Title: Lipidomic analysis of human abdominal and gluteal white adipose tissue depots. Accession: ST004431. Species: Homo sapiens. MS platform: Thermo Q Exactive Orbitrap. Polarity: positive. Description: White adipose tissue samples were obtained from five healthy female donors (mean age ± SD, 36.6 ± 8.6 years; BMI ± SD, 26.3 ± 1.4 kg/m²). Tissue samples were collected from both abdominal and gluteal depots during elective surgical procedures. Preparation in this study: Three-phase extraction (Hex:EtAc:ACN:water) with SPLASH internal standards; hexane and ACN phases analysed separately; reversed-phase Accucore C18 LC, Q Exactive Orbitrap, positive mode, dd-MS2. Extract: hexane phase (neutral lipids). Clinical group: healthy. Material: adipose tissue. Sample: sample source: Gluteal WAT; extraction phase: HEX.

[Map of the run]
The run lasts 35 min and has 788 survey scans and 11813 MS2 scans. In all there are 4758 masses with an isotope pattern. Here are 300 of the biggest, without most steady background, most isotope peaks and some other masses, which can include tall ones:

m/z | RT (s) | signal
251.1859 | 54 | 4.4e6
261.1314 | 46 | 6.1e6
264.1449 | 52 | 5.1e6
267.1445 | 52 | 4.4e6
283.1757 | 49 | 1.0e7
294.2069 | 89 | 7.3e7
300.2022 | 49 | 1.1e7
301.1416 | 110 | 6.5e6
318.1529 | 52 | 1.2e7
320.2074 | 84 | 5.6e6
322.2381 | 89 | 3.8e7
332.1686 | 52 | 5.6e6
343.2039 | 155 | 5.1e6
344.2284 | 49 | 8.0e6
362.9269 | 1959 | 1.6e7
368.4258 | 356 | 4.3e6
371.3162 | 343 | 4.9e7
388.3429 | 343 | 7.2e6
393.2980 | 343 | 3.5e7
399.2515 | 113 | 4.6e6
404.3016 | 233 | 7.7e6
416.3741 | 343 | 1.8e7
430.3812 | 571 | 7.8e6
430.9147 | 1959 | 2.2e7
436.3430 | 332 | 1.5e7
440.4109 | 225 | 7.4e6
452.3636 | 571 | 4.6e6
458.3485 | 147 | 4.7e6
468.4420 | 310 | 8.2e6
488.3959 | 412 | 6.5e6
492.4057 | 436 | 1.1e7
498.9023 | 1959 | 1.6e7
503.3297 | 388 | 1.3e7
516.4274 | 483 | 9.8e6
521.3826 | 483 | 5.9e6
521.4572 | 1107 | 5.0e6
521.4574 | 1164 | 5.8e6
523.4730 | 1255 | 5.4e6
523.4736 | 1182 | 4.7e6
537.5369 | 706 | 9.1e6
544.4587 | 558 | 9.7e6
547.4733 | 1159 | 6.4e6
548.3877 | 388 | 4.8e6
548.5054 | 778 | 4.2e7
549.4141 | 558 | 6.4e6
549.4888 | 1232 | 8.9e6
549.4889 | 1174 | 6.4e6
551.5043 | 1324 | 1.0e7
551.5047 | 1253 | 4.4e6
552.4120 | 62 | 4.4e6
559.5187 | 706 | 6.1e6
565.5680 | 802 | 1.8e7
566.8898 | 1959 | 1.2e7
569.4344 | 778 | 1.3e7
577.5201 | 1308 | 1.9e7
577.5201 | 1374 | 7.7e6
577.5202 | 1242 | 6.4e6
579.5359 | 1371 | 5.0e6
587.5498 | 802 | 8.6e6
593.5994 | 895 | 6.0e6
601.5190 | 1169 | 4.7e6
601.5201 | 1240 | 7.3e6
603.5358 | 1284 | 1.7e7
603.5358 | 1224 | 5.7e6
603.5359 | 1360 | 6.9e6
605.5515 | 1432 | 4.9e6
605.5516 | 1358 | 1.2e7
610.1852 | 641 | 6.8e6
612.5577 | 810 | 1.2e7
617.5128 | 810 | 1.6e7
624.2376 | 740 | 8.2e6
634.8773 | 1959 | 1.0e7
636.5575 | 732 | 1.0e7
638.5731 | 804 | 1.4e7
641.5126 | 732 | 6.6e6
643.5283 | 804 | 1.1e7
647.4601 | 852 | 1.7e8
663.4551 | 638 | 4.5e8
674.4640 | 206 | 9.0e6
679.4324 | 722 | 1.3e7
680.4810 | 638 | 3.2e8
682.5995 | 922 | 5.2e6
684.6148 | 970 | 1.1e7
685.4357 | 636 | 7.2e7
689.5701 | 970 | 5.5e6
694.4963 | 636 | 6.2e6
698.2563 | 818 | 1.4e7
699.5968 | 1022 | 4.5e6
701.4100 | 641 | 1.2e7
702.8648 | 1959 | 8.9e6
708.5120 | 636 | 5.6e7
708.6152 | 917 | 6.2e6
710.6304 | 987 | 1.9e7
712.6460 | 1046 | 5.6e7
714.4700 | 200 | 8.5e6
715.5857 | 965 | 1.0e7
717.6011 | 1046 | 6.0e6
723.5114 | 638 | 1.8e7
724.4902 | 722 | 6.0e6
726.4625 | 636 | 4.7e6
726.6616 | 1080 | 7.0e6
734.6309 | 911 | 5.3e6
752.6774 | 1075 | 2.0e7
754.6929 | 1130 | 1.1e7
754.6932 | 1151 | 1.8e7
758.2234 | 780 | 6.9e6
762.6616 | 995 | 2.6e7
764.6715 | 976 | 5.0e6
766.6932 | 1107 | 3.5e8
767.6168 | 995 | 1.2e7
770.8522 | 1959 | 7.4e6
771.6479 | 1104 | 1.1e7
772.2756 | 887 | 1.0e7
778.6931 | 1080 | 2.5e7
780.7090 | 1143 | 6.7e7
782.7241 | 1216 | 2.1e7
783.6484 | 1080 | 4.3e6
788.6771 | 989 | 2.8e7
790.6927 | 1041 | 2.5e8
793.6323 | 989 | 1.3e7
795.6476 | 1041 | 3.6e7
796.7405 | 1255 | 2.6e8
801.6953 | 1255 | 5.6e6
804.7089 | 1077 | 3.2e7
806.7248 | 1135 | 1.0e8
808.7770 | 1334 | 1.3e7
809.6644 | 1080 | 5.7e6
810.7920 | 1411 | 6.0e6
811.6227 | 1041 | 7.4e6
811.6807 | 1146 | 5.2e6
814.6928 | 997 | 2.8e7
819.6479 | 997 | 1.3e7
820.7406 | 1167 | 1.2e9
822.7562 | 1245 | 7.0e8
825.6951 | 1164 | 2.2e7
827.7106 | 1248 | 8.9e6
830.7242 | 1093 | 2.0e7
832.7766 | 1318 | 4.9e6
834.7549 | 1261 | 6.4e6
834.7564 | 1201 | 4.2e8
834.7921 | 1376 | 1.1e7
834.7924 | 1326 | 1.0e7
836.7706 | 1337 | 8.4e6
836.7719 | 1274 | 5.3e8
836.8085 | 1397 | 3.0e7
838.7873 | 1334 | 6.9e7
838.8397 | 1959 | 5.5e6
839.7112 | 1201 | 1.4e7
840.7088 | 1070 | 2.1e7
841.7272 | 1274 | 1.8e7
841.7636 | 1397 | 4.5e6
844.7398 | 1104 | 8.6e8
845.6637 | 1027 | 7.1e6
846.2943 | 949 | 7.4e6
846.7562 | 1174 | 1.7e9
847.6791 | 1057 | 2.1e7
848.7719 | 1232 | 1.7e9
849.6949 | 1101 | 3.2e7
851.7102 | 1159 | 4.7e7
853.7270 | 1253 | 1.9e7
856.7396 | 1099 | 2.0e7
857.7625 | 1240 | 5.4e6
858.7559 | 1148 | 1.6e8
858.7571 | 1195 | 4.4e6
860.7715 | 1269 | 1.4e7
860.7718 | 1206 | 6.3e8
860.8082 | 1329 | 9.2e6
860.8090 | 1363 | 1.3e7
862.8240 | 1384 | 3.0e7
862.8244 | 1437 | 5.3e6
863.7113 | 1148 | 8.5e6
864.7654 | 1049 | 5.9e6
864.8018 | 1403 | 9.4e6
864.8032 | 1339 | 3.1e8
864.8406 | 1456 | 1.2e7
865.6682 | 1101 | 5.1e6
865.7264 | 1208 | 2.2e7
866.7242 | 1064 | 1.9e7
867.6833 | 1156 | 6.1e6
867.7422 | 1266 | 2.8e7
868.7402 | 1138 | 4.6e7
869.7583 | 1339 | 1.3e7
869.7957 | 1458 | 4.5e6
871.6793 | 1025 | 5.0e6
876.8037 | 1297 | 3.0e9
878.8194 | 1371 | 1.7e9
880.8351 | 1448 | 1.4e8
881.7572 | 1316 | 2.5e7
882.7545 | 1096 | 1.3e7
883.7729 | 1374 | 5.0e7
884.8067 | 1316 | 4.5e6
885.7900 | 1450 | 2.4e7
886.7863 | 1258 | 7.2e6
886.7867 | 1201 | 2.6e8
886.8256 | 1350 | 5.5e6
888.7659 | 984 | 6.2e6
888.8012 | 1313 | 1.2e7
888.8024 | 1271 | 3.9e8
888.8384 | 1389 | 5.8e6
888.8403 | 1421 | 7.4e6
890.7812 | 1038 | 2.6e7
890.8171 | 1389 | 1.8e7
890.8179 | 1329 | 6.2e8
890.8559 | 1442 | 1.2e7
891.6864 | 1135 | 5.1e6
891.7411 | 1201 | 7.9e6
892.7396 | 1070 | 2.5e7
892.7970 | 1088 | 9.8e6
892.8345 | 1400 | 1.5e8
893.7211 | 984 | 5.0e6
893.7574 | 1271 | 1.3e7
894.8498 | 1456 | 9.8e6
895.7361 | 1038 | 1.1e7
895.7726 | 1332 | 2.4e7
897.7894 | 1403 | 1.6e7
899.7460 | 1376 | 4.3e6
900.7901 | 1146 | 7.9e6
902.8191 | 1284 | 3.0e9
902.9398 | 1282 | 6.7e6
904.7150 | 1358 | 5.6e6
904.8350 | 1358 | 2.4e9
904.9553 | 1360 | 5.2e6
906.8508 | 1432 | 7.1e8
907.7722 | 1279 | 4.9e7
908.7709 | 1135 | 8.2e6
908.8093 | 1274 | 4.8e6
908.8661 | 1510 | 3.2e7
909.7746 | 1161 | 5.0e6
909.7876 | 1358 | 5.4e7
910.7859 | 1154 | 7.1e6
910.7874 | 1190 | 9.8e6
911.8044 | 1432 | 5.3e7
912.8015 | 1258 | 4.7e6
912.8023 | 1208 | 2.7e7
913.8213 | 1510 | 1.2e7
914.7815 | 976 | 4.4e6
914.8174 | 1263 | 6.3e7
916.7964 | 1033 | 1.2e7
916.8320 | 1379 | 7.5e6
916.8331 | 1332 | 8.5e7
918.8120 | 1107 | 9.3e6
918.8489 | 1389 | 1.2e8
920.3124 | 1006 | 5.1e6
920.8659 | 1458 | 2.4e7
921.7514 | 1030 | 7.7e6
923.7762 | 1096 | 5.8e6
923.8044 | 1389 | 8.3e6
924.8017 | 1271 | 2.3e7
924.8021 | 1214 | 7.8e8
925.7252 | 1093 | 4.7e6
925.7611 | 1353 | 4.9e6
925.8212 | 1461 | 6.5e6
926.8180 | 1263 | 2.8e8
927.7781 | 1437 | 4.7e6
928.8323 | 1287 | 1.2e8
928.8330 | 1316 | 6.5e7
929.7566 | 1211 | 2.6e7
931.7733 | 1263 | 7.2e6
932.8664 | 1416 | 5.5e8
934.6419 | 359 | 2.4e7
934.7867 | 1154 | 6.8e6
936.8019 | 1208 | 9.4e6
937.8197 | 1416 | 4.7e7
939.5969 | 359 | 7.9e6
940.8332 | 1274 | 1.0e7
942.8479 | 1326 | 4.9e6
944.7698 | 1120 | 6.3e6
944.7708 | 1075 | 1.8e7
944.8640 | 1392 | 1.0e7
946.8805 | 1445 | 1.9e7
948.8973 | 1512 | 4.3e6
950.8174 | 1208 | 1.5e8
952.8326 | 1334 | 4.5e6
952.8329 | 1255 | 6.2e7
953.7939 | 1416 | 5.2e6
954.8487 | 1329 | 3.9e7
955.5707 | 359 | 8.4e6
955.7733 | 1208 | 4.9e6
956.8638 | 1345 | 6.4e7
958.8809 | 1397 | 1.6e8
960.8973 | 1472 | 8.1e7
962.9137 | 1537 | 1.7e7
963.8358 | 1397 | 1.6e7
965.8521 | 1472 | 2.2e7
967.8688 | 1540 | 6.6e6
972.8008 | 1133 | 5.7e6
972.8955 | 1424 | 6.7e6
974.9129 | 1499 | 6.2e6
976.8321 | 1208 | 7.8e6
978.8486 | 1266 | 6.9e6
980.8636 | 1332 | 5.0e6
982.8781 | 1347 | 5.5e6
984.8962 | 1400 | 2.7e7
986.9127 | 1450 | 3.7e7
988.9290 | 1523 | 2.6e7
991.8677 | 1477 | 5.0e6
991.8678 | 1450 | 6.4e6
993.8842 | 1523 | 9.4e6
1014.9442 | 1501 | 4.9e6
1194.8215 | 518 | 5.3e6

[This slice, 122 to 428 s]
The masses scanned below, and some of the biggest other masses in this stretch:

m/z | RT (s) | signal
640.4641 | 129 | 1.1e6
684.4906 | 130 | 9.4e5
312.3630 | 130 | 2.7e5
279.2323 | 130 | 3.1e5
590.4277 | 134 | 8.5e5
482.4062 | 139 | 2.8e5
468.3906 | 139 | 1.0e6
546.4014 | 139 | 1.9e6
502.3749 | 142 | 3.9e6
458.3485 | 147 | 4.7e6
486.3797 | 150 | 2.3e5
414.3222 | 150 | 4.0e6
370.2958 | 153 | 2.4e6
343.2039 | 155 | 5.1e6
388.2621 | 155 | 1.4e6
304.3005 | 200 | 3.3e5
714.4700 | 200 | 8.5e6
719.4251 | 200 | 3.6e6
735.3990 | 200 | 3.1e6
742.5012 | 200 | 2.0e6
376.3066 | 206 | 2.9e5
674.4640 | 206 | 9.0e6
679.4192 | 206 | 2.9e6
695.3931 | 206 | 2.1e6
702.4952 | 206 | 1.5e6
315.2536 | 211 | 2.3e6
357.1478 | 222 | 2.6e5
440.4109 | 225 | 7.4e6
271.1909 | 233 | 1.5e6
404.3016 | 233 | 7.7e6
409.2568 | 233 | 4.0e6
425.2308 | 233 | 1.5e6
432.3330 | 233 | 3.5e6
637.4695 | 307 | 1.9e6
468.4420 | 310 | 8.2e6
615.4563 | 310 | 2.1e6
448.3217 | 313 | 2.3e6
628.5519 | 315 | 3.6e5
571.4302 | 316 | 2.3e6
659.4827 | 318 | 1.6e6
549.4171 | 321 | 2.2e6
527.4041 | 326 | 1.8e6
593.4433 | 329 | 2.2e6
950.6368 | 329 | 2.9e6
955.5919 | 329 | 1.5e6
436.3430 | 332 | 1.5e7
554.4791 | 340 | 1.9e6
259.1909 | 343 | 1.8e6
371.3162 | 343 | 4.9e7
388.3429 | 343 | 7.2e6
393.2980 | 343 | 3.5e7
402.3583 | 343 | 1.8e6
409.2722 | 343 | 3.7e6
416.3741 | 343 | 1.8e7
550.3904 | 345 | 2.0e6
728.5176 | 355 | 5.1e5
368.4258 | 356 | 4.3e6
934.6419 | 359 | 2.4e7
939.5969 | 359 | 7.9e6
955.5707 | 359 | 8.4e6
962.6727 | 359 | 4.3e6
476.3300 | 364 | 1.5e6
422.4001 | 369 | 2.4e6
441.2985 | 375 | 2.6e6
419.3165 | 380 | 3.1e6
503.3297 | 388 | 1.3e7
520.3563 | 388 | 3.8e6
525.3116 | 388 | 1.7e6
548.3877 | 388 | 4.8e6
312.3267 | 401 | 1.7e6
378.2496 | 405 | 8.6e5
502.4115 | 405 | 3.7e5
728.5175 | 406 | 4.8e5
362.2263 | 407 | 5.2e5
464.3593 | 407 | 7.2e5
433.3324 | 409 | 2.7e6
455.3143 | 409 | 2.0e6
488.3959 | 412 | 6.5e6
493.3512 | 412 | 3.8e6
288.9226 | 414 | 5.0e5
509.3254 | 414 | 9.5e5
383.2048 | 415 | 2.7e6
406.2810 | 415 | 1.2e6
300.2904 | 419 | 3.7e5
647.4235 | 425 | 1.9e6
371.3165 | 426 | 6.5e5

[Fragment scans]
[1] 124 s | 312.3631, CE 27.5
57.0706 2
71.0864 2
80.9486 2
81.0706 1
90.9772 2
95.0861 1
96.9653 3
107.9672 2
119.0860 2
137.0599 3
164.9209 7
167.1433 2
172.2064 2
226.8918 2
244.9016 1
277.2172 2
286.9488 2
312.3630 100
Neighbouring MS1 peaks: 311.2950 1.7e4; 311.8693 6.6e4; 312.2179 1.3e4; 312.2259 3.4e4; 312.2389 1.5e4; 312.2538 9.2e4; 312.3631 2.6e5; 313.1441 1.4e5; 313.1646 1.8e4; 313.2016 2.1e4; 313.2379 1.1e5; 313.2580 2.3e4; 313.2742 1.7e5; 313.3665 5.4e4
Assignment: Ion formula probably C21H46N+. This spectrum alone may not be enough to confirm it.

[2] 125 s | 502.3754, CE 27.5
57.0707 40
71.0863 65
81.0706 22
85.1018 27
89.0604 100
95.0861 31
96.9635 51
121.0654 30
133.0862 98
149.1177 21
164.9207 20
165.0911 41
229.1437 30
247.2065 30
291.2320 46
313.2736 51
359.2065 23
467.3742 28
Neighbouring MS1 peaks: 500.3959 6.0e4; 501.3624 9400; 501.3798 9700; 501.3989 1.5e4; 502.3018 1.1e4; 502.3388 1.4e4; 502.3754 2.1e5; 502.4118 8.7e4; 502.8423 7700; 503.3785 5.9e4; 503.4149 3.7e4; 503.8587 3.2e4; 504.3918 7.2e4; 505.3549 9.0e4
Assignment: [M+NH4]+ of C27H48O7; a weak lead is CCCCCCCCCc1ccc(OCCOCCOCCOCCOCCOCCO)cc1 or something close to it. Likely class: Phenol ethers.
Peaks:
  57.0707 C4H9+
  71.0863 C5H11+
  81.0706 C6H9+
  85.1018 C6H13+
  95.0861 C7H11+
  121.0654 C8H9O+
  165.0911 C10H13O2+
  229.1437 C12H21O4+
  247.2065 C17H27O+
Possible structures for C27H48O7 [M+NH4]+ (probability):
  CCCCCCCCCc1ccc(OCCOCCOCCOCCOCCOCCO)cc1: 0.40
  CCCCCCCCCc1ccccc1OCCOCCOCCOCCOCCOCCO: 0.15
  other: 0.45

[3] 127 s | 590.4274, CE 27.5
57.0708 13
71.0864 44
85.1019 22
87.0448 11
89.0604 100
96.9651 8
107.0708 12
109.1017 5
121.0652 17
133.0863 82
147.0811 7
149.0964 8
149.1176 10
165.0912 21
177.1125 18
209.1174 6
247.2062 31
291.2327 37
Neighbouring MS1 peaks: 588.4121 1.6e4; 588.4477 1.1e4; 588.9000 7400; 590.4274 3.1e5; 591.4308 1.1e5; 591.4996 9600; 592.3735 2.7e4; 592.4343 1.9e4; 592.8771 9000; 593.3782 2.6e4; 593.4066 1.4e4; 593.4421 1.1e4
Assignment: [M+NH4]+ of C31H56O9; a weak lead is CCCCCCCCCc1ccc(OCCOCCOCCOCCOCCOCCOCCOCCO)cc1 or something close to it. Likely class: Phenol ethers.
Peaks:
  57.0708 C4H9+
  71.0864 C5H11+
  85.1019 C6H13+
  87.0448 C4H7O2+
  107.0708 C4H11O3+
  109.1017 C8H13+
  121.0652 C8H9O+
  147.0811 C10H11O+
  149.0964 C10H13O+
  165.0912 C10H13O2+
  209.1174 C12H17O3+
  247.2062 C17H27O+
  291.2327 C19H31O2+
Possible structures for C31H56O9 [M+NH4]+ (probability):
  CCCCCCCCCc1ccc(OCCOCCOCCOCCOCCOCCOCCOCCO)cc1: 0.42
  CCCCCCC(C)(C)c1ccc(OCCOCCOCCOCCOCCOCCOCCOCCO)cc1: 0.07
  CCC(C)CCC(CC)c1ccc(OCCOCCOCCOCCOCCOCCOCCOCCO)cc1: 0.03
  other: 0.48

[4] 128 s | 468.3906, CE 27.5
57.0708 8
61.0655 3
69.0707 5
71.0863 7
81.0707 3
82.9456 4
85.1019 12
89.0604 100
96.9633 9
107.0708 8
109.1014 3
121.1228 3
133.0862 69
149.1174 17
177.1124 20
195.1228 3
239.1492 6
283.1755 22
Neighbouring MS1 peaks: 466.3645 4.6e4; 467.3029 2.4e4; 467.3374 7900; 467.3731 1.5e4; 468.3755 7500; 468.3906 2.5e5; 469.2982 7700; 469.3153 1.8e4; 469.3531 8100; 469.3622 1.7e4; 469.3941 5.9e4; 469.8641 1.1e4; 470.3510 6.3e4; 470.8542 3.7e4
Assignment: Ion C24H54NO7+, likely [M+NH4]+ of C24H50O7; structure open. Likely class: Organooxygen compounds.
Peaks:
  57.0708 C4H9+
  69.0707 C5H9+
  71.0863 C5H11+
  85.1019 C6H13+
  107.0708 C4H11O3+
  239.1492 C10H23O6+
  283.1755 C12H27O7+
Possible structures for C24H50O7 [M+NH4]+ (probability):
  Hexaethylene glycol monododecyl ether, CCCCCCCCCCCCOCCOCCOCCOCCOCCOCCO: 0.38
  CCCCCCCCCCC(C)OCCOCCOCCOCCOCCOCCO (in silico): 0.05
  other: 0.57

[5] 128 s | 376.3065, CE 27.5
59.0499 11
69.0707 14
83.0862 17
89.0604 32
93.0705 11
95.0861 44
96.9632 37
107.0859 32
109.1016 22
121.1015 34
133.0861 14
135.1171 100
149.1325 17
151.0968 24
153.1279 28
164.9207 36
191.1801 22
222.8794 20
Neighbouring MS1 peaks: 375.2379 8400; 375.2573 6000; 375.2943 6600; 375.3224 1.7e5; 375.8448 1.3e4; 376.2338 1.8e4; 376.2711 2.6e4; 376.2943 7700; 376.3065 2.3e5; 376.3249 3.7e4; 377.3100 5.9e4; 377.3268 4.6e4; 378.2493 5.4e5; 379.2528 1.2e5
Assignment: Ion formula probably C20H42NO5+.
Peaks:
  59.0499 C3H7O+
  69.0707 C5H9+
  83.0862 C6H11+
  93.0705 C7H9+
  95.0861 C7H11+
  107.0859 C8H11+
  109.1016 C8H13+
  151.0968 C6H15O4+
  153.1279 C10H17O+
  191.1801 C14H23+

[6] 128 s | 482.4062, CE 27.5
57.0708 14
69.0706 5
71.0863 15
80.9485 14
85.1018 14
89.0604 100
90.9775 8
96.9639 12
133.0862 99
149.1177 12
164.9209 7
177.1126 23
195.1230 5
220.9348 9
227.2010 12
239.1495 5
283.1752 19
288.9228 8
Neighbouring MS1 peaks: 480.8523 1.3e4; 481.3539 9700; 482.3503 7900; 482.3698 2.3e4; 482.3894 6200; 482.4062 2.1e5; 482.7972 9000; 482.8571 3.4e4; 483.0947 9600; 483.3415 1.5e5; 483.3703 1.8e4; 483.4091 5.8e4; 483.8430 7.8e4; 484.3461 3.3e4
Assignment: Ion C25H56NO7+, likely [M+NH4]+ of C25H52O7; structure open. Likely class: Organooxygen compounds.
Peaks:
  57.0708 C4H9+
  69.0706 C5H9+
  71.0863 C5H11+
  85.1018 C6H13+
  195.1230 C8H19O5+
  227.2010 C14H27O2+
  239.1495 C10H23O6+
Possible structures for C25H52O7 [M+NH4]+ (probability):
  CCCCCCCCCCCCCOCCOCCOCCOCCOCCOCCO: 0.14
  CCCCCCCCCCCC(C)OCCOCCOCCOCCOCCOCCO (in silico): 0.08
  other: 0.78

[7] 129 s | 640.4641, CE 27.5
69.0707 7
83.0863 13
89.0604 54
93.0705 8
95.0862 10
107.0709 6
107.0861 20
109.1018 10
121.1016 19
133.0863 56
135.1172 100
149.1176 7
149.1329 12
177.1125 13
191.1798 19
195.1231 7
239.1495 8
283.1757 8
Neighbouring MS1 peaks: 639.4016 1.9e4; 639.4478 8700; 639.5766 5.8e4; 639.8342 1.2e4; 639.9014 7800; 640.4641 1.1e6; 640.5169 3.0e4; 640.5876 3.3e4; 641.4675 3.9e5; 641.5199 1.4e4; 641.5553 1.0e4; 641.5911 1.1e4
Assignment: Ion formula probably C32H66NO11+. This spectrum alone may not be enough to confirm it.
Peaks:
  69.0707 C5H9+
  83.0863 C6H11+
  89.0604 C4H9O2+
  93.0705 C7H9+
  95.0862 C7H11+
  107.0709 C4H11O3+
  107.0861 C8H11+
  109.1018 C8H13+
  133.0863 C6H13O3+
  177.1125 C8H17O4+
  191.1798 C14H23+
  195.1231 C8H19O5+
  239.1495 C10H23O6+
  283.1757 C12H27O7+

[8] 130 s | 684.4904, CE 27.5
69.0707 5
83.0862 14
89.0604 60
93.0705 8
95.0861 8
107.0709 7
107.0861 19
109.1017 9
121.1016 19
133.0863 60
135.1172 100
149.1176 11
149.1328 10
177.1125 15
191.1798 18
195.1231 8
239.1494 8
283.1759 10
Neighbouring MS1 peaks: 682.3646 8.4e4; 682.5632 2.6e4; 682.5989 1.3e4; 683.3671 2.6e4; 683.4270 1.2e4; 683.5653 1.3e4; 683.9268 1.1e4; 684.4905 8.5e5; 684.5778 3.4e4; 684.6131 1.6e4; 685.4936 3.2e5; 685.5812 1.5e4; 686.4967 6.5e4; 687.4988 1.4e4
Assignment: Ion C34H70NO12+, likely [M+NH4]+ of C34H66O12; structure open.
Peaks:
  69.0707 C5H9+
  83.0862 C6H11+
  89.0604 C4H9O2+
  93.0705 C7H9+
  95.0861 C7H11+
  107.0709 C4H11O3+
  107.0861 C8H11+
  109.1017 C8H13+
  133.0863 C6H13O3+
  177.1125 C8H17O4+
  191.1798 C14H23+
  195.1231 C8H19O5+
  239.1494 C10H23O6+
  283.1759 C12H27O7+
Possible structures for C34H66O12 [M+NH4]+ (probability):
  CC(C)CC(C)(C#CC(C)(CC(C)C)OCCOCCOCCOCCOCCO)OCCOCCOCCOCCOCCO: 0.35
  other: 0.65

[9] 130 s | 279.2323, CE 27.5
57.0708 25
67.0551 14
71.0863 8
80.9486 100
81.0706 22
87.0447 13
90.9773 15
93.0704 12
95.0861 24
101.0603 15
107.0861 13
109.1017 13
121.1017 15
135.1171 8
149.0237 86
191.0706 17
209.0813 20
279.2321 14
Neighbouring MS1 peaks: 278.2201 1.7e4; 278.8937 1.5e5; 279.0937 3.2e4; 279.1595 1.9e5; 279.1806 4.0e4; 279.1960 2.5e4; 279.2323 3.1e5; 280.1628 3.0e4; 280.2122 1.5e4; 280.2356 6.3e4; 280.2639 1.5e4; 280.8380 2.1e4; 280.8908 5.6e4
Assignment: The ion is C18H31O2+. A better scan would help confirm this. Some main peaks are unassigned, so the spectrum may be mixed. The spectrum may be mixed.

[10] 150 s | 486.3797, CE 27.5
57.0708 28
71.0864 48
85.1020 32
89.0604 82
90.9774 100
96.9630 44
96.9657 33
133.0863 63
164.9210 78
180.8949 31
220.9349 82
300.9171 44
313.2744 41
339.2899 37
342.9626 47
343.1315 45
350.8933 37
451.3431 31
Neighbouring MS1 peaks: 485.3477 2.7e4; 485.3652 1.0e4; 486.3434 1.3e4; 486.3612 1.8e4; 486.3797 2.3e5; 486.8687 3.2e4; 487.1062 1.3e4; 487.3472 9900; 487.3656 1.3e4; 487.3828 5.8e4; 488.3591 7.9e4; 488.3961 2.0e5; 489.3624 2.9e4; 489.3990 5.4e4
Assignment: Ion formula probably C27H52NO6+. This spectrum alone may not be enough to confirm it. Some main peaks are unassigned, so the spectrum may be mixed.

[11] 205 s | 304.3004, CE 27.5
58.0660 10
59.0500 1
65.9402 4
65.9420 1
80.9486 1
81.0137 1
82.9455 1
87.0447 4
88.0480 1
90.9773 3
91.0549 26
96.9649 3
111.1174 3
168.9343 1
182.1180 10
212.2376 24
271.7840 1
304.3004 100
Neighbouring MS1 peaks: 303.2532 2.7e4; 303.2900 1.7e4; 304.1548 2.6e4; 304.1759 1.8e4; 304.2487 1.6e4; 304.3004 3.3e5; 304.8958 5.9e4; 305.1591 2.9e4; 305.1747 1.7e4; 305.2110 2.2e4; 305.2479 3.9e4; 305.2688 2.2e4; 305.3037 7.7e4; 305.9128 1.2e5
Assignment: [M]+ of C21H38N; a weak lead is Benzododecinium, CCCCCCCCCCCC[N+](C)(C)Cc1ccccc1 or something close to it. This spectrum alone may not be enough to confirm it.
Peaks:
  58.0660 C3H8N+
  91.0549 C7H7+
  111.1174 C8H15+
  212.2376 C14H30N+ (loss of C7H8)
  304.3004 C21H38N+ precursor

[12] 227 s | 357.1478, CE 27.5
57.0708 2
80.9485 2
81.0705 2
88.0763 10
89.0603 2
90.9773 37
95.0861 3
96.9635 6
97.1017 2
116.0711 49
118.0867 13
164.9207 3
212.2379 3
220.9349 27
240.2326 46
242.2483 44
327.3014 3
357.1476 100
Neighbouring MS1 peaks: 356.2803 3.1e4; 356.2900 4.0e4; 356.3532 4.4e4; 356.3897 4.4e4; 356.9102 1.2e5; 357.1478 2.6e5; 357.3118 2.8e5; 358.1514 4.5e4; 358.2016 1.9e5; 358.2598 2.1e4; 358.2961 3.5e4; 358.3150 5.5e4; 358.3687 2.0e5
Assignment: Low-mass fragments fit 118.0867 C5H12NO2+, 116.0711 C5H10NO2+, 95.0861 C7H11+, 88.0763 C4H10NO+. The spectrum may be mixed.

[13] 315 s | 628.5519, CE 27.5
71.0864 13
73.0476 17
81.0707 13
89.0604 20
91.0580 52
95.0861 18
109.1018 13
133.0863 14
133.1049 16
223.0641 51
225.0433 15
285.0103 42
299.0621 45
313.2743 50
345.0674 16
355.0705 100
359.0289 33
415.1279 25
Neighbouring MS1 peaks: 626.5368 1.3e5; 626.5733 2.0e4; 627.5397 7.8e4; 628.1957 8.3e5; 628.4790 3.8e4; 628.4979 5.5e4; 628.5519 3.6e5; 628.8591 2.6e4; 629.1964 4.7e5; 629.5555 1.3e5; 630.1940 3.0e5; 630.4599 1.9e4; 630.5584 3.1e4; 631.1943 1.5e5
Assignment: Likely siloxane background ion. The spectrum may be mixed.

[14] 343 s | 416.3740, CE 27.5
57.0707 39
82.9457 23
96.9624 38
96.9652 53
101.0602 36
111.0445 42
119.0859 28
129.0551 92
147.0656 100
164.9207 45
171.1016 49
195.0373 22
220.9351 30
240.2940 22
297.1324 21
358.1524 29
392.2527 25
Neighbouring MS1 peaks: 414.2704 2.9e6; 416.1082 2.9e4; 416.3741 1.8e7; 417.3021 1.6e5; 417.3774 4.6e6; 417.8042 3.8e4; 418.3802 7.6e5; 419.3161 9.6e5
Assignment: Ion C24H50NO4+, likely [M+NH4]+ of C24H46O4; structure open. Likely class: Fatty Acyls.
Peaks:
  57.0707 C4H9+
  101.0602 C5H9O2+
  111.0445 C6H7O2+
  119.0859 C9H11+
  129.0551 C6H9O3+
  147.0656 C6H11O4+
  171.1016 C9H15O3+
Possible structures for C24H46O4 [M+NH4]+ (probability):
  1-O-pentadecyl 6-O-propan-2-yl hexanedioate, CCCCCCCCCCCCCCCOC(=O)CCCCC(=O)OC(C)C: 0.16
  bis(2-ethylheptyl) hexanedioate, CCCCCC(CC)COC(=O)CCCCC(=O)OCC(CC)CCCCC (in silico): 0.03
  other: 0.81

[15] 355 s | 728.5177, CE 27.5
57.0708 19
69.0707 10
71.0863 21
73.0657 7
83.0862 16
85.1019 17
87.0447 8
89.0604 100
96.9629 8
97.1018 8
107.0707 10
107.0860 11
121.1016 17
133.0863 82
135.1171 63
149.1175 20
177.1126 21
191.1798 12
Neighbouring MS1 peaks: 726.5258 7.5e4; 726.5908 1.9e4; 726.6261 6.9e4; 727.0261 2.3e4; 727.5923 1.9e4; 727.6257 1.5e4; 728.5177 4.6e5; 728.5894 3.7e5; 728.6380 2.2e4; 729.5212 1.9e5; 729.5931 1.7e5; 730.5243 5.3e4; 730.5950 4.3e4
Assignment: Ion formula probably C36H74NO13+. This spectrum alone may not be enough to confirm it.
Peaks:
  57.0708 C4H9+
  69.0707 C5H9+
  71.0863 C5H11+
  73.0657 C4H9O+
  83.0862 C6H11+
  85.1019 C6H13+
  87.0447 C4H7O2+
  89.0604 C4H9O2+
  97.1018 C7H13+
  107.0707 C4H11O3+
  107.0860 C8H11+
  133.0863 C6H13O3+
  177.1126 C8H17O4+
  191.1798 C14H23+
Possible structures for C36H70O13 [M+NH4]+ (probability):
  CCCCCCCCCC(=O)OCCOCCOCCOCCOCCOCCOCCOCCOCCOCCOC(=O)CCCCC: 0.12
  CCCCC(CC)C(=O)OCCOCCOCCOCCOCCOCCOCCOCCOCCOCCOC(=O)C(CC)CCCC: 0.08
  CCCCCCCC(=O)OCCOCCOCCOCCOCCOCCOCCOCCOCCOCCOC(=O)C(CC)CCCC: 0.04
  other: 0.76

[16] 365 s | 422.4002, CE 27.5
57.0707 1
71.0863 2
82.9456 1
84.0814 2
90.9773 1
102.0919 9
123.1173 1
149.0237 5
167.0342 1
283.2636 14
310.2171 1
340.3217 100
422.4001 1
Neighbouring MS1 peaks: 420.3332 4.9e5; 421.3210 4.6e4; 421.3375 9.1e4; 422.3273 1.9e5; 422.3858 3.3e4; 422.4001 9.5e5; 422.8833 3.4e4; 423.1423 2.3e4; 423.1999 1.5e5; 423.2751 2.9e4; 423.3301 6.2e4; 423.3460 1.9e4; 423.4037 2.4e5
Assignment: Ion formula probably C27H52NO2+.
Peaks:
  102.0919 C5H12NO+
  283.2636 C18H35O2+
  340.3217 C21H42NO2+ (loss of C6H10)
  422.4001 C27H52NO2+ precursor

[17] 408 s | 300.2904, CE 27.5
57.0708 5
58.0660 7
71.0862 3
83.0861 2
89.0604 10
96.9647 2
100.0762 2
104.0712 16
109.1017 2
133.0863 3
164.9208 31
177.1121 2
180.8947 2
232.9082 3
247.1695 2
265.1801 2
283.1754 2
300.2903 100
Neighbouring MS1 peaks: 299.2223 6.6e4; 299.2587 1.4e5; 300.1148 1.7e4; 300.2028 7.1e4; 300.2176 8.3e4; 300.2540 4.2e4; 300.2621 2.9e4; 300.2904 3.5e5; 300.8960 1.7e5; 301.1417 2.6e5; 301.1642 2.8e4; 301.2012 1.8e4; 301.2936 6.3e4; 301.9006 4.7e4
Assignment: The ion is C18H38NO2+.
Peaks:
  57.0708 C4H9+
  58.0660 C3H8N+
  71.0862 C5H11+
  83.0861 C6H11+
  100.0762 C5H10NO+
  104.0712 C4H10NO2+
  109.1017 C8H13+
  300.2903 C18H38NO2+ precursor

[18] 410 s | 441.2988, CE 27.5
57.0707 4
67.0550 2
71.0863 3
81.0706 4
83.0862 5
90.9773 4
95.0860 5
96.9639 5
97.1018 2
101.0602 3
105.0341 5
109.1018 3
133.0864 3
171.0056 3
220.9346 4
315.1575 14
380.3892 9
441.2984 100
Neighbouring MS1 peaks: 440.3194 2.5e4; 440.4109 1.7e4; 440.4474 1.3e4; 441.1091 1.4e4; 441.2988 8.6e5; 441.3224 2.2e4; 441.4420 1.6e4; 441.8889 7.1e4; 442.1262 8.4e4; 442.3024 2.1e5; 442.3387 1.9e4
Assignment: [M+Na]+ of C26H42O4; probably Diisononyl phthalate, CC(C)CCCCCCOC(=O)c1ccccc1C(=O)OCCCCCCC(C)C or a near isomer. Likely class: Benzene and substituted derivatives.
Peaks:
  57.0707 C4H9+
  67.0550 C5H7+
  71.0863 C5H11+
  81.0706 C6H9+
  83.0862 C6H11+
  95.0860 C7H11+
  97.1018 C7H13+
  101.0602 C5H9O2+
  105.0341 C7H5O+
  109.1018 C8H13+
  315.1575 C17H24NaO4+
  441.2984 C26H42NaO4+ precursor

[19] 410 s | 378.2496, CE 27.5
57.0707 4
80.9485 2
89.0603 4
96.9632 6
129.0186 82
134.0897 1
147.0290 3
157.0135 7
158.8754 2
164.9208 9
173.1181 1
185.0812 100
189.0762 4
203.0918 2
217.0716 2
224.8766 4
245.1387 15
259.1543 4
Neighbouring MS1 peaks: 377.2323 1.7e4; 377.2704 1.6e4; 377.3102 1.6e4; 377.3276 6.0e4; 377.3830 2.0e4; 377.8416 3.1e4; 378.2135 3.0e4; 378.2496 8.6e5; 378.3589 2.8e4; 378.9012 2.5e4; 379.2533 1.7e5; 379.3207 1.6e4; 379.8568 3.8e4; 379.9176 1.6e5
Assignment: Likely Tributyl citrate, CCCCOC(=O)CC(O)(CC(=O)OCCCC)C(=O)OCCCC (C18H32O7, [M+NH4]+). Likely class: Carboxylic acids and derivatives.
Peaks:
  57.0707 C4H9+ from *CCCC
  89.0603 C4H9O2+
  129.0186 C5H5O4+
  157.0135 C6H5O5+
  185.0812 C9H13O4+
  189.0762 C8H13O5+
  245.1387 C12H21O5+ from *C(O)(CC(=O)OCCCC)C(=O)OCCCC
  259.1543 C13H23O5+
Possible structures for C18H32O7 [M+NH4]+ (probability):
  Tributyl citrate, CCCCOC(=O)CC(O)(CC(=O)OCCCC)C(=O)OCCCC: 0.72
  tris(2-methylpropyl) 2-hydroxypropane-1,2,3-tricarboxylate, CC(C)COC(=O)CC(O)(CC(=O)OCC(C)C)C(=O)OCC(C)C: 0.05
  dibutyl 2-(1-butylperoxyethenyl)-2-hydroxybutanedioate, C=C(OOCCCC)C(O)(CC(=O)OCCCC)C(=O)OCCCC: 0.03
  other: 0.20

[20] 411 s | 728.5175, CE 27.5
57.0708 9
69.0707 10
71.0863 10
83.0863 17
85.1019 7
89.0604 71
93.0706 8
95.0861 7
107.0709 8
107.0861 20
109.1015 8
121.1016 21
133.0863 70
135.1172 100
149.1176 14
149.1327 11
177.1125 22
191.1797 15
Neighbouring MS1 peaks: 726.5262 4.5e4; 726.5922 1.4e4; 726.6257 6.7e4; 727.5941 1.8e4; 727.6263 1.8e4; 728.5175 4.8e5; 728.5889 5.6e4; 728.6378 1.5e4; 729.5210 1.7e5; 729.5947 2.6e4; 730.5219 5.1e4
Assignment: Ion formula probably C36H74NO13+. This spectrum alone may not be enough to confirm it.
Peaks:
  57.0708 C4H9+
  69.0707 C5H9+
  71.0863 C5H11+
  83.0863 C6H11+
  85.1019 C6H13+
  89.0604 C4H9O2+
  93.0706 C7H9+
  95.0861 C7H11+
  107.0709 C4H11O3+
  107.0861 C8H11+
  109.1015 C8H13+
  133.0863 C6H13O3+
  177.1125 C8H17O4+
  191.1797 C14H23+
Possible structures for C36H70O13 [M+NH4]+ (probability):
  CCCCCCCCCC(=O)OCCOCCOCCOCCOCCOCCOCCOCCOCCOCCOC(=O)CCCCC: 0.12
  CCCCC(CC)C(=O)OCCOCCOCCOCCOCCOCCOCCOCCOCCOCCOC(=O)C(CC)CCCC: 0.08
  CCCCCCCC(=O)OCCOCCOCCOCCOCCOCCOCCOCCOCCOCCOC(=O)C(CC)CCCC: 0.04
  other: 0.76

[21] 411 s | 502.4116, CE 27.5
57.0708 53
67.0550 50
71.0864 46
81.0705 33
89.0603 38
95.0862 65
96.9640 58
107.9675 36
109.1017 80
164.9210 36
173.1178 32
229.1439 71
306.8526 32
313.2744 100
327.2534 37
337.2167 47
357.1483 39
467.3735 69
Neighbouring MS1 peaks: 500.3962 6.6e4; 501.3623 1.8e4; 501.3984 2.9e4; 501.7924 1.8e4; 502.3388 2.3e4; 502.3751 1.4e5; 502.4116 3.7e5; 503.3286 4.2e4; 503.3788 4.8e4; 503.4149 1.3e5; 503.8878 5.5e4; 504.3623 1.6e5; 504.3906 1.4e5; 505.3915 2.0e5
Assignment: Ion formula probably C28H56NO6+.
Peaks:
  57.0708 C4H9+
  67.0550 C5H7+
  71.0864 C5H11+
  81.0705 C6H9+
  95.0862 C7H11+
  109.1017 C8H13+
  173.1178 C9H17O3+
  229.1439 C12H21O4+
  313.2744 C19H37O3+
  327.2534 C19H35O4+

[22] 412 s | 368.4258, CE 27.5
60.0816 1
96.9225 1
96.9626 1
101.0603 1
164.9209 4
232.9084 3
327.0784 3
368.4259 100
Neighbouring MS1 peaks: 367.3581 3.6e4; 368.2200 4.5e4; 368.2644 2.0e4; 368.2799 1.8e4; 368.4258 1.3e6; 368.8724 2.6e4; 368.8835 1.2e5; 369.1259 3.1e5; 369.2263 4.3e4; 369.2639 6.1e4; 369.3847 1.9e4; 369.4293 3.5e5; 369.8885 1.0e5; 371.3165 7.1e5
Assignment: Ion formula probably C25H54N+.

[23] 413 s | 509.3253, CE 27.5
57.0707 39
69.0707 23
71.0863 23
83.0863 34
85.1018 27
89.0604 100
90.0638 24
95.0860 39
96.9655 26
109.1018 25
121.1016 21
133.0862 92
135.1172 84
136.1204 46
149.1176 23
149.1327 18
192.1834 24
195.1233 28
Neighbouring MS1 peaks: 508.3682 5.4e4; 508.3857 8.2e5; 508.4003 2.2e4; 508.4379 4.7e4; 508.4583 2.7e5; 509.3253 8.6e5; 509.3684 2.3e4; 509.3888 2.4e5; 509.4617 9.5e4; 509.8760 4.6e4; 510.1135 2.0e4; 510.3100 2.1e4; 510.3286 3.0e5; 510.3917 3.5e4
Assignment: Ion formula probably C27H50KO6+.
Peaks:
  57.0707 C4H9+
  69.0707 C5H9+
  71.0863 C5H11+
  83.0863 C6H11+
  85.1018 C6H13+
  95.0860 C7H11+
  109.1018 C8H13+
  195.1233 C8H19O5+

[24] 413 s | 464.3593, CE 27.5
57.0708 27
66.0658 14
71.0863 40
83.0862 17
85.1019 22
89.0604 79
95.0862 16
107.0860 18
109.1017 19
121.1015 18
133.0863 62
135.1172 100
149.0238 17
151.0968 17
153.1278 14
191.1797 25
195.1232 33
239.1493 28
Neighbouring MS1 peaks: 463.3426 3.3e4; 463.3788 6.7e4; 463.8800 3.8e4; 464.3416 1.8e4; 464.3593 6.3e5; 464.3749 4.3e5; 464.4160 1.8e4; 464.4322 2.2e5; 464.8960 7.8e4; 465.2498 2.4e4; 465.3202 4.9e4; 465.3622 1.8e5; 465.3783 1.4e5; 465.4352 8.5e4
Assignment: Ion formula probably C24H50NO7+. This spectrum alone may not be enough to confirm it. The spectrum may be mixed.
Peaks:
  57.0708 C4H9+
  71.0863 C5H11+
  83.0862 C6H11+
  85.1019 C6H13+
  95.0862 C7H11+
  107.0860 C8H11+
  109.1017 C8H13+
  149.0238 C8H5O3+
  151.0968 C6H15O4+
  153.1278 C10H17O+
  191.1797 C14H23+
  195.1232 C8H19O5+
  239.1493 C10H23O6+
Possible structures for C24H46O7 [M+NH4]+ (probability):
  Tetraethylene glycol di(2-ethylhexanoate), CCCCC(CC)C(=O)OCCOCCOCCOCCOC(=O)C(CC)CCCC: 0.48
  2-[2-[2-(2-octanoyloxyethoxy)ethoxy]ethoxy]ethyl octanoate, CCCCCCCC(=O)OCCOCCOCCOCCOC(=O)CCCCCCC: 0.03
  other: 0.49

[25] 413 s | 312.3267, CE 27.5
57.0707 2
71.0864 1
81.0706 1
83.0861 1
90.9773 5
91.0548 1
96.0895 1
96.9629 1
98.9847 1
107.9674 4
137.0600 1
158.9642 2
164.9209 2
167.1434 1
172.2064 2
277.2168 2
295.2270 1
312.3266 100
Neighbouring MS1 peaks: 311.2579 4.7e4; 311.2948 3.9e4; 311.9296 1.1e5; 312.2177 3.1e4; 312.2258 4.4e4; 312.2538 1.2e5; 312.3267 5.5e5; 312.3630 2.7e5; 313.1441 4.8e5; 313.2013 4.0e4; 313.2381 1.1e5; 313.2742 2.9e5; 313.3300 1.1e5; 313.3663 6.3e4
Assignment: Ion formula probably C20H42NO+. This spectrum alone may not be enough to confirm it. The spectrum may be mixed.

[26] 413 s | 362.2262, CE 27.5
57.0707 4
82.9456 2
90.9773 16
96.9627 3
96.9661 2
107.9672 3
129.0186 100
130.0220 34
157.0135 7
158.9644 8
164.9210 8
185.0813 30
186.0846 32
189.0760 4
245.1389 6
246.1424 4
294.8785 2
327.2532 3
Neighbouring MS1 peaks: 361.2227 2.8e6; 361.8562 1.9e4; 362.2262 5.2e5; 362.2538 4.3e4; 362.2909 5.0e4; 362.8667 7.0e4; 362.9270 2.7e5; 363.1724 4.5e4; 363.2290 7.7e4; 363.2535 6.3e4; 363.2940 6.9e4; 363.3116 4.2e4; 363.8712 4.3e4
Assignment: Likely Tributyl citrate, CCCCOC(=O)CC(O)(CC(=O)OCCCC)C(=O)OCCCC (C18H32O7, [M+H]+). Likely class: Carboxylic acids and derivatives. What was isolated is the M+1 isotope of that ion.

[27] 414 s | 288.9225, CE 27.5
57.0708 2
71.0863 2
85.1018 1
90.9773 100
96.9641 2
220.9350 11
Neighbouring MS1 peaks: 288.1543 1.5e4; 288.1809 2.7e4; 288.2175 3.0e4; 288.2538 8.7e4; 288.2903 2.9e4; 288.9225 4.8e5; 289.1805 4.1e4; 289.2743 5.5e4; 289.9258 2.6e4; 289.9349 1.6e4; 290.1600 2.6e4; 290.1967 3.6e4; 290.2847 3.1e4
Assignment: Likely inorganic or metal-containing ion.

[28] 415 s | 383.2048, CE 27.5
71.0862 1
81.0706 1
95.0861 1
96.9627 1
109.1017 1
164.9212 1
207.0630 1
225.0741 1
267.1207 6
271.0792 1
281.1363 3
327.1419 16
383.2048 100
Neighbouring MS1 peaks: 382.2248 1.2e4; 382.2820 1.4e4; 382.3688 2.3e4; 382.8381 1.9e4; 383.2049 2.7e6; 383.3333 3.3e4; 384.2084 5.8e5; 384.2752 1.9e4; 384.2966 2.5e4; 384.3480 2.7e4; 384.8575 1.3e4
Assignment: Likely Tributyl citrate, CCCCOC(=O)CC(O)(CC(=O)OCCCC)C(=O)OCCCC (C18H32O7, [M+Na]+). Likely class: Carboxylic acids and derivatives.
Peaks:
  71.0862 C5H11+
  95.0861 C7H11+
  207.0630 C9H12NaO4+
  267.1207 C12H20NaO5+
  271.0792 C10H16NaO7+
  327.1419 C14H24NaO7+ (loss of C4H8)
  383.2048 C18H32NaO7+ precursor
Possible structures for C18H32O7 [M+Na]+ (probability):
  Tributyl citrate, CCCCOC(=O)CC(O)(CC(=O)OCCCC)C(=O)OCCCC: 0.89
  tris(2-methylpropyl) 2-hydroxypropane-1,2,3-tricarboxylate, CC(C)COC(=O)CC(O)(CC(=O)OCC(C)C)C(=O)OCC(C)C: 0.06
  other: 0.05

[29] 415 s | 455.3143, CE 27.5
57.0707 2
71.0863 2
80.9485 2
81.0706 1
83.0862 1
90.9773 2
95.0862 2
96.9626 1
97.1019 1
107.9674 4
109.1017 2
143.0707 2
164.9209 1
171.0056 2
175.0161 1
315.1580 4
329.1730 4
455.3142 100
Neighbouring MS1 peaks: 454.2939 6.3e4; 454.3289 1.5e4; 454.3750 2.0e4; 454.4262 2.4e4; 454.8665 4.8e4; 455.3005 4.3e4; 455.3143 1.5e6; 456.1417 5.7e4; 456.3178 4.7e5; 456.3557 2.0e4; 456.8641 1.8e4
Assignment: [M+Na]+ of C27H44O4; a weak lead is 2-O-decyl 1-O-nonyl benzene-1,2-dicarboxylate, CCCCCCCCCCOC(=O)c1ccccc1C(=O)OCCCCCCCCC or something close to it. Likely class: Benzene and substituted derivatives.
Peaks:
  57.0707 C4H9+
  71.0863 C5H11+
  81.0706 C6H9+
  83.0862 C6H11+
  95.0862 C7H11+
  97.1019 C7H13+
  109.1017 C8H13+
  143.0707 C7H11O3+
  315.1580 C17H24NaO4+
  329.1730 C18H26NaO4+
  455.3142 C27H44NaO4+ precursor
Possible structures for C27H44O4 [M+Na]+ (probability):
  2-O-decyl 1-O-nonyl benzene-1,2-dicarboxylate, CCCCCCCCCCOC(=O)c1ccccc1C(=O)OCCCCCCCCC: 0.16
  CC(C)CCCCCCCOC(=O)c1ccccc1C(=O)OCCCCCCC(C)C: 0.07
  2-O-(8-methylnonyl) 1-O-nonyl benzene-1,2-dicarboxylate, CCCCCCCCCOC(=O)c1ccccc1C(=O)OCCCCCCCC(C)C: 0.05
  1-O-decyl 2-O-(7-methyloctyl) benzene-1,2-dicarboxylate, CCCCCCCCCCOC(=O)c1ccccc1C(=O)OCCCCCCC(C)C: 0.03
  other: 0.69

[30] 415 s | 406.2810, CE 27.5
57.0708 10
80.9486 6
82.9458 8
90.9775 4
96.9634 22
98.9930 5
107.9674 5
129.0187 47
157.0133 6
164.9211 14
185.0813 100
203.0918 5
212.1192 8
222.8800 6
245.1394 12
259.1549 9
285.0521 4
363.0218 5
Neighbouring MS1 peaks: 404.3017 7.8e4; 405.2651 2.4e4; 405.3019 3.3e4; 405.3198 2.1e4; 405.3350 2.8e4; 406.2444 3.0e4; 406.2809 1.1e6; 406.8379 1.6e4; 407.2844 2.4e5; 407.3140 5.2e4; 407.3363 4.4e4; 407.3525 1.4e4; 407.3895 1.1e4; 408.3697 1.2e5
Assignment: [M+NH4]+ of C20H36O7; a weak lead is CCCCCCOC(=O)C(O)(CC(=O)OCCCC)CC(=O)OCCCC or something close to it. Likely class: Carboxylic acids and derivatives.
Peaks:
  57.0708 C4H9+
  129.0187 C5H5O4+
  157.0133 C6H5O5+
  185.0813 C9H13O4+
  203.0918 C9H15O5+
  245.1394 C12H21O5+
  259.1549 C13H23O5+
Possible structures for C20H36O7 [M+NH4]+ (probability):
  CCCCCCOC(=O)C(O)(CC(=O)OCCCC)CC(=O)OCCCC: 0.41
  CCCCCCOC(=O)CC(O)(CC(=O)OCCCC)C(=O)OCCCC (in silico): 0.07
  other: 0.52

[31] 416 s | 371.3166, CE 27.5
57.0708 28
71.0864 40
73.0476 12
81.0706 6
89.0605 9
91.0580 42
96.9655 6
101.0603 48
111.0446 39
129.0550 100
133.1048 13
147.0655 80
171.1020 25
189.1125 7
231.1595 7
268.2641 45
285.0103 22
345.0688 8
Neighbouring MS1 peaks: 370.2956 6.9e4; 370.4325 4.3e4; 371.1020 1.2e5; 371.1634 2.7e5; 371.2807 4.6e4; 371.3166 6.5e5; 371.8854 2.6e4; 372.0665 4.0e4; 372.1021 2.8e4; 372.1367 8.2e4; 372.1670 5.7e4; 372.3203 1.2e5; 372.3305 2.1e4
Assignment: Tentatively Di(2-ethylhexyl) adipate, CCCCC(CC)COC(=O)CCCCC(=O)OCC(CC)CCCC (C22H42O4, [M+H]+). Likely class: Fatty Acyls.
Peaks:
  57.0708 C4H9+
  71.0864 C5H11+
  81.0706 C6H9+
  101.0603 C5H9O2+
  111.0446 C6H7O2+
  129.0550 C6H9O3+
  147.0655 C6H11O4+
  171.1020 C9H15O3+
  189.1125 C9H17O4+
  231.1595 C12H23O4+
Possible structures for C22H42O4 [M+H]+ (probability):
  Di(2-ethylhexyl) adipate, CCCCC(CC)COC(=O)CCCCC(=O)OCC(CC)CCCC: 0.67
  Dioctyl adipate, CCCCCCCCOC(=O)CCCCC(=O)OCCCCCCCC: 0.08
  other: 0.25

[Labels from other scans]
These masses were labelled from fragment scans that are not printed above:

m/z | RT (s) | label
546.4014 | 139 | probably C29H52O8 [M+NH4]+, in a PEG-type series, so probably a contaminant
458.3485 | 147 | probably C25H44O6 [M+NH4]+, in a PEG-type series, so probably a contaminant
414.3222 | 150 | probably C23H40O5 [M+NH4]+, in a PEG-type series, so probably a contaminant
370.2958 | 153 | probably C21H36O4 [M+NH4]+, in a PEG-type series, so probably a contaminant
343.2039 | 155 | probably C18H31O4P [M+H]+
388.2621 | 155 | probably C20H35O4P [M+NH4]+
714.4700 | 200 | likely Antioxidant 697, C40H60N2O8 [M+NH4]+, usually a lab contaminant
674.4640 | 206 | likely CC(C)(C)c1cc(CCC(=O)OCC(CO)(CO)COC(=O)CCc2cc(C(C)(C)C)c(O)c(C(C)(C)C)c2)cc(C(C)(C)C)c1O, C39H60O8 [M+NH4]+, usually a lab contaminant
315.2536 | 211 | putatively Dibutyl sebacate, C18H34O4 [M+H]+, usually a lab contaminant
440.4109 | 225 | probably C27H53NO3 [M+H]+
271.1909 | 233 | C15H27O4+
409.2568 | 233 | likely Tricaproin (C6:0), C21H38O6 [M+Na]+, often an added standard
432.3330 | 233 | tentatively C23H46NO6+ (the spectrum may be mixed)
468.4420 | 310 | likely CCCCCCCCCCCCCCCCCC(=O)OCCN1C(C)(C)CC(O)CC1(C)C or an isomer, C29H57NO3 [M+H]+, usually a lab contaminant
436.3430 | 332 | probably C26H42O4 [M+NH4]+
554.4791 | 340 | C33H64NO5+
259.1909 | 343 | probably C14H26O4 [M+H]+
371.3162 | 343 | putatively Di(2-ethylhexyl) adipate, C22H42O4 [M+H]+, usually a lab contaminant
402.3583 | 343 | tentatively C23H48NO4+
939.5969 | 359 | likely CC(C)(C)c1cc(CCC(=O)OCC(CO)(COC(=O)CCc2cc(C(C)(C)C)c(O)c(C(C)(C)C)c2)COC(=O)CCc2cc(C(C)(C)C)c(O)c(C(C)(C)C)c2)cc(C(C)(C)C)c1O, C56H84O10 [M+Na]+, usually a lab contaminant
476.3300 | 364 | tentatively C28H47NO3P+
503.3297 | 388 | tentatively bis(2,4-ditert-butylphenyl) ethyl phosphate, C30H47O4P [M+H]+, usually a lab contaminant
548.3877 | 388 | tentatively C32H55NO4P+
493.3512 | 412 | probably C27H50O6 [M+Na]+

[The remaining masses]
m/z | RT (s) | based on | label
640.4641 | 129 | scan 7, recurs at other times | tentatively C32H66NO11+ (perhaps background, or a peak's tail)
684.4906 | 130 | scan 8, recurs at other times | probably C34H66O12 [M+NH4]+ (perhaps background, or a peak's tail)
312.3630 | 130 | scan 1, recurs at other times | tentatively C21H46N+ (perhaps background, or a peak's tail)
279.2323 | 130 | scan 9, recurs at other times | probably C18H31O2+ (the spectrum may be mixed) (perhaps background, or a peak's tail)
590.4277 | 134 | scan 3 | tentatively CCCCCCCCCc1ccc(OCCOCCOCCOCCOCCOCCOCCOCCO)cc1 or an isomer, C31H56O9 [M+NH4]+, usually a lab contaminant
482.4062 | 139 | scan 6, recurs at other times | probably C25H52O7 [M+NH4]+ (perhaps background, or a peak's tail)
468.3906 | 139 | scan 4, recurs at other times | probably C24H50O7 [M+NH4]+ (perhaps background, or a peak's tail)
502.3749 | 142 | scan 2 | tentatively CCCCCCCCCc1ccc(OCCOCCOCCOCCOCCOCCO)cc1 or an isomer, C27H48O7 [M+NH4]+, usually a lab contaminant
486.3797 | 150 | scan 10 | tentatively C27H52NO6+ (the spectrum may be mixed)
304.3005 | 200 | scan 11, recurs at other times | tentatively Benzododecinium or an isomer, C21H38N [M]+, usually a lab contaminant (perhaps background, or a peak's tail)
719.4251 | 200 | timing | probably [M+Na]+ of the molecule that gives 714.4700 (likely Antioxidant 697), usually a lab contaminant
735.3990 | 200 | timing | probably [M+K]+ of the molecule that gives 714.4700 (likely Antioxidant 697), usually a lab contaminant
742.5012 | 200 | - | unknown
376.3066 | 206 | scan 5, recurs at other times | tentatively C20H42NO5+ (perhaps background, or a peak's tail)
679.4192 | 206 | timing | probably [M+Na]+ of the molecule that gives 674.4640 (C39H60O8), usually a lab contaminant
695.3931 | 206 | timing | probably [M+K]+ of the molecule that gives 674.4640 (C39H60O8), usually a lab contaminant
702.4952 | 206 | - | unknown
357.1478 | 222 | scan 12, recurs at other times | unknown (perhaps background, or a peak's tail)
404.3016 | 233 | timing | probably [M+NH4]+ of the molecule that gives 409.2568 (likely Tricaproin (C6:0)), often an added standard
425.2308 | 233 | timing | probably [M+K]+ of the molecule that gives 409.2568 (likely Tricaproin (C6:0)), often an added standard
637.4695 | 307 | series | probably an ethoxylated polymer, in a series 44.026 Da apart in neutral mass
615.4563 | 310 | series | probably an ethoxylated polymer, in a series 44.026 Da apart in neutral mass
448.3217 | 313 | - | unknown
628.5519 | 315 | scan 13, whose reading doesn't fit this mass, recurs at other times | unknown (perhaps background, or a peak's tail)
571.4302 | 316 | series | probably an ethoxylated polymer, in a series 44.026 Da apart in neutral mass
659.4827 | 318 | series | probably an ethoxylated polymer, in a series 44.026 Da apart in neutral mass
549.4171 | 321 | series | probably an ethoxylated polymer, in a series 44.026 Da apart in neutral mass
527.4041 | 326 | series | probably an ethoxylated polymer, in a series 44.026 Da apart in neutral mass
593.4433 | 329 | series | probably an ethoxylated polymer, in a series 44.026 Da apart in neutral mass
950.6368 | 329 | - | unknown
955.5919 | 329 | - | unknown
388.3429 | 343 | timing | probably [M+NH4]+ of the molecule that gives 371.3162 (putatively Di(2-ethylhexyl) adipate), usually a lab contaminant
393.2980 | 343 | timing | probably [M+Na]+ of the molecule that gives 371.3162 (putatively Di(2-ethylhexyl) adipate), usually a lab contaminant
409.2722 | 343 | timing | probably [M+K]+ of the molecule that gives 371.3162 (putatively Di(2-ethylhexyl) adipate), usually a lab contaminant
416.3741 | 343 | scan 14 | probably C24H46O4 [M+NH4]+
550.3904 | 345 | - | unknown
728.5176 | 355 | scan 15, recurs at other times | tentatively C36H74NO13+ (perhaps background, or a peak's tail)
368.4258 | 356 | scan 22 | tentatively C25H54N+
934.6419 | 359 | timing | probably [M+NH4]+ of the molecule that gives 939.5969 (C56H84O10), usually a lab contaminant
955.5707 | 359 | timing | probably [M+K]+ of the molecule that gives 939.5969 (C56H84O10), usually a lab contaminant
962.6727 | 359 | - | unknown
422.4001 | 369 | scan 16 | tentatively C27H52NO2+
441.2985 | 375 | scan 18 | likely Diisononyl phthalate or an isomer, C26H42O4 [M+Na]+, usually a lab contaminant
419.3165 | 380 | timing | probably [M+H]+ of the molecule that gives 441.2985 (likely Diisononyl phthalate or an isomer), usually a lab contaminant
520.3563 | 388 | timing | probably [M+NH4]+ of the molecule that gives 503.3297 (tentatively bis(2,4-ditert-butylphenyl) ethyl phosphate), usually a lab contaminant
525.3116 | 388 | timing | probably [M+Na]+ of the molecule that gives 503.3297 (tentatively bis(2,4-ditert-butylphenyl) ethyl phosphate), usually a lab contaminant
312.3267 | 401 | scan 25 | tentatively C20H42NO+ (the spectrum may be mixed)
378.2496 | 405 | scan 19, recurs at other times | likely Tributyl citrate, C18H32O7 [M+NH4]+, usually a lab contaminant (perhaps background, or a peak's tail)
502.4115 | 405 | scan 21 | tentatively C28H56NO6+
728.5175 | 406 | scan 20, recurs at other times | tentatively C36H74NO13+ (perhaps background, or a peak's tail)
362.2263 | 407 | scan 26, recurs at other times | perhaps an isotope peak of C18H33O7+ (perhaps background, or a peak's tail)
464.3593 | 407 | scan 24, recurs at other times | tentatively C24H50NO7+ (the spectrum may be mixed) (perhaps background, or a peak's tail)
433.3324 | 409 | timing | probably [M+H]+ of the molecule that gives 455.3143 (C27H44O4), usually a lab contaminant
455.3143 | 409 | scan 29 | tentatively 2-O-decyl 1-O-nonyl benzene-1,2-dicarboxylate or an isomer, C27H44O4 [M+Na]+, usually a lab contaminant
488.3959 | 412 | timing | probably [M+NH4]+ of the molecule that gives 493.3512 (C27H50O6)
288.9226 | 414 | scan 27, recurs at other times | probably an inorganic or metal-containing ion (perhaps background, or a peak's tail)
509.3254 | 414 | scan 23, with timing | probably [M+K]+ of the molecule that gives 493.3512 (C27H50O6)
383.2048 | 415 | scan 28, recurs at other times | likely Tributyl citrate, C18H32O7 [M+Na]+, usually a lab contaminant (perhaps background, or a peak's tail)
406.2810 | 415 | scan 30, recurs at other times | tentatively CCCCCCOC(=O)C(O)(CC(=O)OCCCC)CC(=O)OCCCC or an isomer, C20H36O7 [M+NH4]+, usually a lab contaminant (perhaps background, or a peak's tail)
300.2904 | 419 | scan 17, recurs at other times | C18H38NO2+ (perhaps background, or a peak's tail)
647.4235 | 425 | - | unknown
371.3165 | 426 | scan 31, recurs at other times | tentatively Di(2-ethylhexyl) adipate, C22H42O4 [M+H]+, usually a lab contaminant (perhaps background, or a peak's tail)

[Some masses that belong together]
- At 200 s, 3 masses probably come from one molecule, likely Antioxidant 697 (C40H60N2O8), usually a lab contaminant: 714.4700 [M+NH4]+, 719.4251 [M+Na]+ and 735.3990 [M+K]+.
- At 206 s, 3 masses probably come from one molecule, likely CC(C)(C)c1cc(CCC(=O)OCC(CO)(CO)COC(=O)CCc2cc(C(C)(C)C)c(O)c(C(C)(C)C)c2)cc(C(C)(C)C)c1O (C39H60O8), usually a lab contaminant: 674.4640 [M+NH4]+, 679.4192 [M+Na]+ and 695.3931 [M+K]+.
- At 233 s, 3 masses probably come from one molecule, likely Tricaproin (C6:0) (C21H38O6), often an added standard: 409.2568 [M+Na]+, 404.3016 [M+NH4]+ and 425.2308 [M+K]+.
- At 343 s, 4 masses probably come from one molecule, putatively Di(2-ethylhexyl) adipate (C22H42O4), usually a lab contaminant: 371.3162 [M+H]+, 393.2980 [M+Na]+, 388.3429 [M+NH4]+ and 409.2722 [M+K]+.
- At 359 s, 3 masses probably come from one molecule, likely CC(C)(C)c1cc(CCC(=O)OCC(CO)(COC(=O)CCc2cc(C(C)(C)C)c(O)c(C(C)(C)C)c2)COC(=O)CCc2cc(C(C)(C)C)c(O)c(C(C)(C)C)c2)cc(C(C)(C)C)c1O (C56H84O10), usually a lab contaminant: 939.5969 [M+Na]+, 934.6419 [M+NH4]+ and 955.5707 [M+K]+.
- At 375 s, 2 masses probably come from one molecule, likely Diisononyl phthalate or an isomer (C26H42O4), usually a lab contaminant: 441.2985 [M+Na]+ and 419.3165 [M+H]+.
- At 388 s, 3 masses probably come from one molecule, tentatively bis(2,4-ditert-butylphenyl) ethyl phosphate (C30H47O4P), usually a lab contaminant: 503.3297 [M+H]+, 525.3116 [M+Na]+ and 520.3563 [M+NH4]+.
- At 409 s, 2 masses probably come from one molecule, tentatively 2-O-decyl 1-O-nonyl benzene-1,2-dicarboxylate or an isomer (C27H44O4), usually a lab contaminant: 455.3143 [M+Na]+ and 433.3324 [M+H]+.
- At 412 s, 3 masses probably come from one molecule, C27H50O6: 493.3512 [M+Na]+, 488.3959 [M+NH4]+ and 509.3254 [M+K]+.